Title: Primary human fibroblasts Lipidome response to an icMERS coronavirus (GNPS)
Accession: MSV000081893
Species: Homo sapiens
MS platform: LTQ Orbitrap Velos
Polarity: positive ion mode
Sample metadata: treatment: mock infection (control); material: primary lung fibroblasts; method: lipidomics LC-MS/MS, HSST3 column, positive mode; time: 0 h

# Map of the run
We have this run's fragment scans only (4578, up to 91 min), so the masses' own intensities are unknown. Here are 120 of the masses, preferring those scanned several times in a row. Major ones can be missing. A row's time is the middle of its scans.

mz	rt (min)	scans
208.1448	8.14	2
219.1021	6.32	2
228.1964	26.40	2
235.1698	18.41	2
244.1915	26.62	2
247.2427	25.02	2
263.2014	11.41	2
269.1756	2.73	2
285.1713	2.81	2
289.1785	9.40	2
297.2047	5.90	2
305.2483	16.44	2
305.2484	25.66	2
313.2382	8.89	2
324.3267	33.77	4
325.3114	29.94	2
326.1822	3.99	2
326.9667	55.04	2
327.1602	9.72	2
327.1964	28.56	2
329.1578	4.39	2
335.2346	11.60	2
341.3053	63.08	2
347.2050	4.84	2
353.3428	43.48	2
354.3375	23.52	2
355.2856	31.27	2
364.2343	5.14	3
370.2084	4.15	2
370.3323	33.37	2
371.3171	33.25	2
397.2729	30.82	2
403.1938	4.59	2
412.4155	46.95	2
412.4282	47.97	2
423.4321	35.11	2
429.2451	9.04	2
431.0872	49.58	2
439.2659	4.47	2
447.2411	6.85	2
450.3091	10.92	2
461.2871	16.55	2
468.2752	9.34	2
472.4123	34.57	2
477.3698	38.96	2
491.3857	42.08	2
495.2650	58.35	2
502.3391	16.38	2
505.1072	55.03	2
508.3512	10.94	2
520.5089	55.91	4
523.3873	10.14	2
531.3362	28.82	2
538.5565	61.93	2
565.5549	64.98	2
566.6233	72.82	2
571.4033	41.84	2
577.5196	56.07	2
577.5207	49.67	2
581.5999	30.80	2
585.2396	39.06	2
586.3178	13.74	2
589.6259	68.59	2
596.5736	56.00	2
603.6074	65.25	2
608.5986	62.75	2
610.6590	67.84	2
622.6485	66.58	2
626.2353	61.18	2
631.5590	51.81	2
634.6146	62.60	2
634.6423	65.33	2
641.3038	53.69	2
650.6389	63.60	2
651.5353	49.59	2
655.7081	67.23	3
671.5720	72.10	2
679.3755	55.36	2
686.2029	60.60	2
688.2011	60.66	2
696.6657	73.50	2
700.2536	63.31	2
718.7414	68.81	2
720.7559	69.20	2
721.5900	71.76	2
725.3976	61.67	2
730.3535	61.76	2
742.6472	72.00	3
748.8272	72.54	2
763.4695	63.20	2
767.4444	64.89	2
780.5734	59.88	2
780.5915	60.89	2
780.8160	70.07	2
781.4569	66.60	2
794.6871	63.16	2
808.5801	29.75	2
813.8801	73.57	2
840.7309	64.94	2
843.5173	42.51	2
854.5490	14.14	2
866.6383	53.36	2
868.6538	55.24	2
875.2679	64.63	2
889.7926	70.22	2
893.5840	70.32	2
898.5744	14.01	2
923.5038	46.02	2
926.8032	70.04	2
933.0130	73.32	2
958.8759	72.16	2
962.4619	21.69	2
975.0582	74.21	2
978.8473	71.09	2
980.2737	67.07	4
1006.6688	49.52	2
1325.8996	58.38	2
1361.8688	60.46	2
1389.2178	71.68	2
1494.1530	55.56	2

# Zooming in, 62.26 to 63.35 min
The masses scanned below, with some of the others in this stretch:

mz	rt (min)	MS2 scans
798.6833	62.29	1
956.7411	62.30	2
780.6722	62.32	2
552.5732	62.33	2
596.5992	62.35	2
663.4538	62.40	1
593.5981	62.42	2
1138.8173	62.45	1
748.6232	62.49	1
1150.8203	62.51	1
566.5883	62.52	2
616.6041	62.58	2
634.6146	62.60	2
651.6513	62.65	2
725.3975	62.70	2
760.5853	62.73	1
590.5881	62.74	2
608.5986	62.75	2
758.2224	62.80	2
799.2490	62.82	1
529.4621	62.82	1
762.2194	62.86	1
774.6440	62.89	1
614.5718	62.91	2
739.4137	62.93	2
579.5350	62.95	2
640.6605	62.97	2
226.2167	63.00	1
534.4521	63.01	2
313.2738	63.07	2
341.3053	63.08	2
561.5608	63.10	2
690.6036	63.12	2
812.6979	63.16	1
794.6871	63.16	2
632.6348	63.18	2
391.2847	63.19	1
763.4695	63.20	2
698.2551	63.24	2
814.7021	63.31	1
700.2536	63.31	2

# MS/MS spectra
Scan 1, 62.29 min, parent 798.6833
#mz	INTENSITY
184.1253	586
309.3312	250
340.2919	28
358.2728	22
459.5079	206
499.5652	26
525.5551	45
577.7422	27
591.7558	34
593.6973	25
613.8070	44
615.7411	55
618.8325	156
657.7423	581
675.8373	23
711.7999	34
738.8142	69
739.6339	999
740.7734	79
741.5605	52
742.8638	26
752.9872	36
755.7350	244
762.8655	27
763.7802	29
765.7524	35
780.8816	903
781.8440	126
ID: Best ion formula, uncertain: C47H92NO8+. This scan alone may not settle the call.

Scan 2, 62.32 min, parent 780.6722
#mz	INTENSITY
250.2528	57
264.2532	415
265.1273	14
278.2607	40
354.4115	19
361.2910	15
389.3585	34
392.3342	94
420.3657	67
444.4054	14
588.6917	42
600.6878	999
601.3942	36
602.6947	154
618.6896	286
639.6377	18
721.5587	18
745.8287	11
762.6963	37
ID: Best ion formula, uncertain: C47H90NO7+. Some main peaks are unassigned, so the spectrum may be mixed.

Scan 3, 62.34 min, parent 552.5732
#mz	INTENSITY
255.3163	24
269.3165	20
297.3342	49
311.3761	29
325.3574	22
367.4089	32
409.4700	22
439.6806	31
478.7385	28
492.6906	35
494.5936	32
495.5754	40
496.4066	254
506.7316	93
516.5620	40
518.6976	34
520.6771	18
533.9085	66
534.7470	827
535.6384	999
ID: Best ion formula, uncertain: C36H74NO2+. This scan alone may not settle the call.

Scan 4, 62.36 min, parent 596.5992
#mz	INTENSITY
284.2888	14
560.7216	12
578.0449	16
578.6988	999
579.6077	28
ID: Best ion formula, uncertain: C38H78NO3+. Some main peaks are unassigned, so the spectrum may be mixed.

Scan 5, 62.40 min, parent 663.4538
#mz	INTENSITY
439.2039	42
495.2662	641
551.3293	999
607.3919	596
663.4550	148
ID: Likely Tris(2,4-di-tert-butylphenyl)phosphate, CC(C)(C)c1ccc(OP(=O)(Oc2ccc(C(C)(C)C)cc2C(C)(C)C)Oc2ccc(C(C)(C)C)cc2C(C)(C)C)c(C(C)(C)C)c1 or a close isomer (C42H63O4P, [M+H]+). (p = 0.75). Class: Organic phosphoric acids and derivatives.
Ranked candidates for C42H63O4P [M+H]+: Tris(2,4-di-tert-butylphenyl)phosphate, CC(C)(C)c1ccc(OP(=O)(Oc2ccc(C(C)(C)C)cc2C(C)(C)C)Oc2ccc(C(C)(C)C)cc2C(C)(C)C)c(C(C)(C)C)c1 0.40; tris(3,5-ditert-butylphenyl) phosphate, CC(C)(C)c1cc(OP(=O)(Oc2cc(C(C)(C)C)cc(C(C)(C)C)c2)Oc2cc(C(C)(C)C)cc(C(C)(C)C)c2)cc(C(C)(C)C)c1 0.04; not listed 0.56
Peaks: 663.4550 C42H64O4P+ (precursor); 607.3919 C38H56O4P+; 551.3293 C34H48O4P+; 495.2662 C30H40O4P+; 439.2039 C26H32O4P+

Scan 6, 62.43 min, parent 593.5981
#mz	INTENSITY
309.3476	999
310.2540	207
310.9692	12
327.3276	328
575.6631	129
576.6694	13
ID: The ion is C38H77N2O2+. This scan alone may not settle the call. Some main peaks are unassigned, so the spectrum may be mixed.

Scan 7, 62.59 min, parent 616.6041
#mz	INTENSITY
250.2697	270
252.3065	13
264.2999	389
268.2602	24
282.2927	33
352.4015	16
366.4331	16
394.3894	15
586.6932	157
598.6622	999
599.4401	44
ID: The ion is C41H78NO2+. This scan alone may not settle the call. Some main peaks are unassigned, so the spectrum may be mixed.

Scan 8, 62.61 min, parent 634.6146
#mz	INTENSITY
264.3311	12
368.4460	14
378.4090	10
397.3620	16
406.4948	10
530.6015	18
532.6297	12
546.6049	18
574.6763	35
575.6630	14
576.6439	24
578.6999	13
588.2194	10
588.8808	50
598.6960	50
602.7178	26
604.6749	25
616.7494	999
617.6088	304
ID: The ion is C41H80NO3+. This scan alone may not settle the call.

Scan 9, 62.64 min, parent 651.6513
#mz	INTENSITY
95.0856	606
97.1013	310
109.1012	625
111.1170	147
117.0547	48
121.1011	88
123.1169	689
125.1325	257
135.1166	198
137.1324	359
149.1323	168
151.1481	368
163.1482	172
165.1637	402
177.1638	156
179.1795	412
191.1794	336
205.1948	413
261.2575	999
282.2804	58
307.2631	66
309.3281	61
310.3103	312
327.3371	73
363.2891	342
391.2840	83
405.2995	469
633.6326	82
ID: Reads as inorganic or metal-containing ion. This scan alone may not settle the call. (p = 0.51)

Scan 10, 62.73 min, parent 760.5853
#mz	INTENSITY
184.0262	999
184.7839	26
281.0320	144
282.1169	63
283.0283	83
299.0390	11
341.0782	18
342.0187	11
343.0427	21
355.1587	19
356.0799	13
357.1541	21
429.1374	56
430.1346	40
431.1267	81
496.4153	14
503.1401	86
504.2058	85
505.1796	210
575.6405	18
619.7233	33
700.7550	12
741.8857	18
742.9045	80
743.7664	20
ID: Best ion formula, uncertain: C42H83NO8P+. Some main peaks are unassigned, so the spectrum may be mixed.

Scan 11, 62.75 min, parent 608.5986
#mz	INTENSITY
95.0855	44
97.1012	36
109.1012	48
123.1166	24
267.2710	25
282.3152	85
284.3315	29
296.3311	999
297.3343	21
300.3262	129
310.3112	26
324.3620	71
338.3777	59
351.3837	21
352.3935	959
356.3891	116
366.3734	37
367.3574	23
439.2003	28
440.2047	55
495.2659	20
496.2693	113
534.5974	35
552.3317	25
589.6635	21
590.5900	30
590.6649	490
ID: C39H78NO3+; most likely C39H77NO3 as [M+H]+. No structure assigned. (p = 0.71).
Peaks: 356.3891 C23H50NO+; 352.3935 C24H50N+; 338.3777 C23H48N+; 324.3620 C22H46N+; 300.3262 C19H42NO+; 296.3311 C20H42N+; 282.3152 C19H40N+; 109.1012 C8H13+; 95.0855 C7H11+

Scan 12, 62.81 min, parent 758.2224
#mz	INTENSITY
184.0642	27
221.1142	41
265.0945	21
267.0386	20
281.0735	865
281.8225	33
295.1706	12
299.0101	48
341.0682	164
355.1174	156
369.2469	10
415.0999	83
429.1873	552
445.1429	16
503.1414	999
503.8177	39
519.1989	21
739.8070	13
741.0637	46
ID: Reads as siloxane background ion. This scan alone may not settle the call. (p = 0.93)

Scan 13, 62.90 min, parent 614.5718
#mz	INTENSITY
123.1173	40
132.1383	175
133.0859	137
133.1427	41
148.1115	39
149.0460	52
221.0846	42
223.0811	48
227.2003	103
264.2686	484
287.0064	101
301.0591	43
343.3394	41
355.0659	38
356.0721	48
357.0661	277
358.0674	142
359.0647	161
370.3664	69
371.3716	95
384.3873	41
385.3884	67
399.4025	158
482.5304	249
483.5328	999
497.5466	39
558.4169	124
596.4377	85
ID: Best ion formula, uncertain: C37H76NO5+. This scan alone may not settle the call.

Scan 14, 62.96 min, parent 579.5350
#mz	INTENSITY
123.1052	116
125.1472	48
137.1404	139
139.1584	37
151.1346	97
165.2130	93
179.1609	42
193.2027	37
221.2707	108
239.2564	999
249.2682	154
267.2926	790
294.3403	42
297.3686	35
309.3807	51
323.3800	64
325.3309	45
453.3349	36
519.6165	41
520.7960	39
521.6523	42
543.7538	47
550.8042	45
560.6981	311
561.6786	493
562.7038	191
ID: The ion is C37H71O4+. This scan alone may not settle the call.

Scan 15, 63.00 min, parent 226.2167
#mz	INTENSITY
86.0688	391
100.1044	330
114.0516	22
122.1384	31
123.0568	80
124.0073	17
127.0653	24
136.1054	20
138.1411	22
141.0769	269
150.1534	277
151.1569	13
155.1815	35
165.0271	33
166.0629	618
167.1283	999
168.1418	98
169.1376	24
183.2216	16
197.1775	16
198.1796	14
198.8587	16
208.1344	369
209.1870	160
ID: Best ion formula, uncertain: C14H28NO+. This scan alone may not settle the call. Some main peaks are unassigned, so the spectrum may be mixed.

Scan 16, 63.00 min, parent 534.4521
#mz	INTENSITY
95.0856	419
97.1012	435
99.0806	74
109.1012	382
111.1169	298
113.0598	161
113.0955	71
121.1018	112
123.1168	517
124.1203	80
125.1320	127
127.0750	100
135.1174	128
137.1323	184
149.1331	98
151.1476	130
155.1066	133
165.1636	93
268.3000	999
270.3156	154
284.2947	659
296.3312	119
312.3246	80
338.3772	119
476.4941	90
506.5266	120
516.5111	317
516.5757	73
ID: Best ion formula, uncertain: C33H60NO4+. (p = 0.57).
Peaks: 338.3772 C23H48N+; 312.3246 C20H42NO+; 296.3312 C20H42N+; 284.2947 C18H38NO+; 270.3156 C18H40N+; 268.3000 C18H38N+; 165.1636 C12H21+; 155.1066 C9H15O2+; 151.1476 C11H19+; 149.1331 C11H17+; 137.1323 C10H17+; 135.1174 C10H15+; 127.0750 C7H11O2+; 125.1320 C9H17+; 123.1168 C9H15+; 121.1018 C9H13+; 113.0955 C7H13O+; 113.0598 C6H9O2+; 111.1169 C8H15+; 109.1012 C8H13+; 99.0806 C6H11O+; 97.1012 C7H13+; 95.0856 C7H11+

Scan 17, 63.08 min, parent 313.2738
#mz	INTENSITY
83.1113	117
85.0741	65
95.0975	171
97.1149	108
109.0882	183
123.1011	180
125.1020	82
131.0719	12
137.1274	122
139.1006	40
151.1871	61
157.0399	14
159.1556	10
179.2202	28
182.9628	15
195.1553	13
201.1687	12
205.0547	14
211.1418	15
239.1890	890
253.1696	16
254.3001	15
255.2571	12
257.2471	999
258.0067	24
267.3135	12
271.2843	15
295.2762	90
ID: The ion is C19H37O3+. This scan alone may not settle the call.

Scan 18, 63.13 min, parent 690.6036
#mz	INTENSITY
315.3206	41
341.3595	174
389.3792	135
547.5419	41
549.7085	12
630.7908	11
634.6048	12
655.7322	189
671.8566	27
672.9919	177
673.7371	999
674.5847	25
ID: The ion is C43H80NO5+. This scan alone may not settle the call. Some main peaks are unassigned, so the spectrum may be mixed.

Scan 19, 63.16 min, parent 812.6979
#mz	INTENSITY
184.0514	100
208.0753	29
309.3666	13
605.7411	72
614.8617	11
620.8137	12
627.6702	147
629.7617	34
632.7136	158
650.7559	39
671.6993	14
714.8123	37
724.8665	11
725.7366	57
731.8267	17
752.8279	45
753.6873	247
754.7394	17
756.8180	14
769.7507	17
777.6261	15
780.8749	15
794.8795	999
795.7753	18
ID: Best ion formula, uncertain: C48H94NO8+. This scan alone may not settle the call. Some main peaks are unassigned, so the spectrum may be mixed.

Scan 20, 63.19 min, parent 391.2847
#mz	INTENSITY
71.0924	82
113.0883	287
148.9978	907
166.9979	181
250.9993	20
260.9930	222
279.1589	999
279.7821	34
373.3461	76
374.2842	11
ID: Best ion formula, uncertain: C24H39O4+. This scan alone may not settle the call. Some main peaks are unassigned, so the spectrum may be mixed.

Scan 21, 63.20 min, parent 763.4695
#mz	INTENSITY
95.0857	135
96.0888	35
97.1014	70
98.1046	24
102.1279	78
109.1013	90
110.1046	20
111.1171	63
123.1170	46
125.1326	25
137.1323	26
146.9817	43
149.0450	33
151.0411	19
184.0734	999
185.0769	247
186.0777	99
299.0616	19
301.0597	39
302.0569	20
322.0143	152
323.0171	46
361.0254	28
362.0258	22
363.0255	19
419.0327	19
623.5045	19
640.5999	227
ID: By mass alone: 111.1171 C8H15+, 109.1013 C8H13+, 102.1279 C6H16N+, 97.1014 C7H13+, 95.0857 C7H11+. No formula scored well. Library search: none.

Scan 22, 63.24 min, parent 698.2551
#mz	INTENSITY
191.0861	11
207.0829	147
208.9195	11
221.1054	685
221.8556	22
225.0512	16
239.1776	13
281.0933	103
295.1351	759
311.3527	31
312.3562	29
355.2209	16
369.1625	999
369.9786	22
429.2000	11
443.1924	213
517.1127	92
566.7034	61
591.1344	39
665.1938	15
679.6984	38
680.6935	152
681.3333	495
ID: Reads as siloxane background ion. This scan alone may not settle the call. (p = 0.93)

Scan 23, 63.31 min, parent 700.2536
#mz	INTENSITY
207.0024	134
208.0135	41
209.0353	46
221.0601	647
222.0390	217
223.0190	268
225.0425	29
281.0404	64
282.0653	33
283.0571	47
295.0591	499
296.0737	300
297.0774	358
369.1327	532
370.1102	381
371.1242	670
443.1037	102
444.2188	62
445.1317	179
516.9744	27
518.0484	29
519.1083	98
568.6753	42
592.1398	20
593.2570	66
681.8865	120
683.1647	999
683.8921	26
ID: Reads as siloxane background ion. This scan alone may not settle the call. (p = 0.93)

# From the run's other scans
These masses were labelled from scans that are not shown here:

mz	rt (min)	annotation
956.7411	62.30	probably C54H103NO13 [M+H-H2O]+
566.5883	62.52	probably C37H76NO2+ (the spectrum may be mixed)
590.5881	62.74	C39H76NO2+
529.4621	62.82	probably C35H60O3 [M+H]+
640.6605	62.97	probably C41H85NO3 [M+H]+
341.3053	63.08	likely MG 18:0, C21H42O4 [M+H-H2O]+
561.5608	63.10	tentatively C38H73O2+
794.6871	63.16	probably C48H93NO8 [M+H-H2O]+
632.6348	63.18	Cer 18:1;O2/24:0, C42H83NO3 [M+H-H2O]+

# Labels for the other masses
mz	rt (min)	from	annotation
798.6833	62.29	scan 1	tentatively C47H92NO8+
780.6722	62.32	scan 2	tentatively C47H90NO7+ (the spectrum may be mixed)
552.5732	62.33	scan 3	tentatively C36H74NO2+
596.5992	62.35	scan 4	tentatively C38H78NO3+ (the spectrum may be mixed)
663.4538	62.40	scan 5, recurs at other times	likely Tris(2,4-di-tert-butylphenyl)phosphate or an isomer, C42H63O4P [M+H]+, usually a lab contaminant (perhaps background, or a peak's tail)
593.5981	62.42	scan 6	probably C38H77N2O2+ (the spectrum may be mixed)
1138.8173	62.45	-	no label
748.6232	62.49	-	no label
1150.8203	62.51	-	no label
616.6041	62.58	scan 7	probably C41H78NO2+ (the spectrum may be mixed)
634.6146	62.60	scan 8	probably C41H80NO3+
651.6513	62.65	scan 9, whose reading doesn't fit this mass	no label
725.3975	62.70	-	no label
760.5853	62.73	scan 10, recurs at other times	tentatively C42H83NO8P+ (the spectrum may be mixed) (perhaps background, or a peak's tail)
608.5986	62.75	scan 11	probably C39H77NO3 [M+H]+
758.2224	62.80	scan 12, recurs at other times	probably a siloxane background ion (perhaps background, or a peak's tail)
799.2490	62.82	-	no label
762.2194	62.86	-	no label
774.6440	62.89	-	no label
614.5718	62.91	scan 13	tentatively C37H76NO5+
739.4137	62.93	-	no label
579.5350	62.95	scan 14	probably C37H71O4+
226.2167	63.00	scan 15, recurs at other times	tentatively C14H28NO+ (the spectrum may be mixed) (perhaps background, or a peak's tail)
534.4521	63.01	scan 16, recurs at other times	tentatively C33H60NO4+ (perhaps background, or a peak's tail)
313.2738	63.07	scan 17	probably C19H37O3+
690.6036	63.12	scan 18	probably C43H80NO5+ (the spectrum may be mixed)
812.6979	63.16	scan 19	tentatively C48H94NO8+ (the spectrum may be mixed)
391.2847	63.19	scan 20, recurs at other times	tentatively C24H39O4+ (the spectrum may be mixed) (perhaps background, or a peak's tail)
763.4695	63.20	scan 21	no label
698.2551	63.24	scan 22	probably a siloxane background ion
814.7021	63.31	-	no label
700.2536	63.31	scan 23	probably a siloxane background ion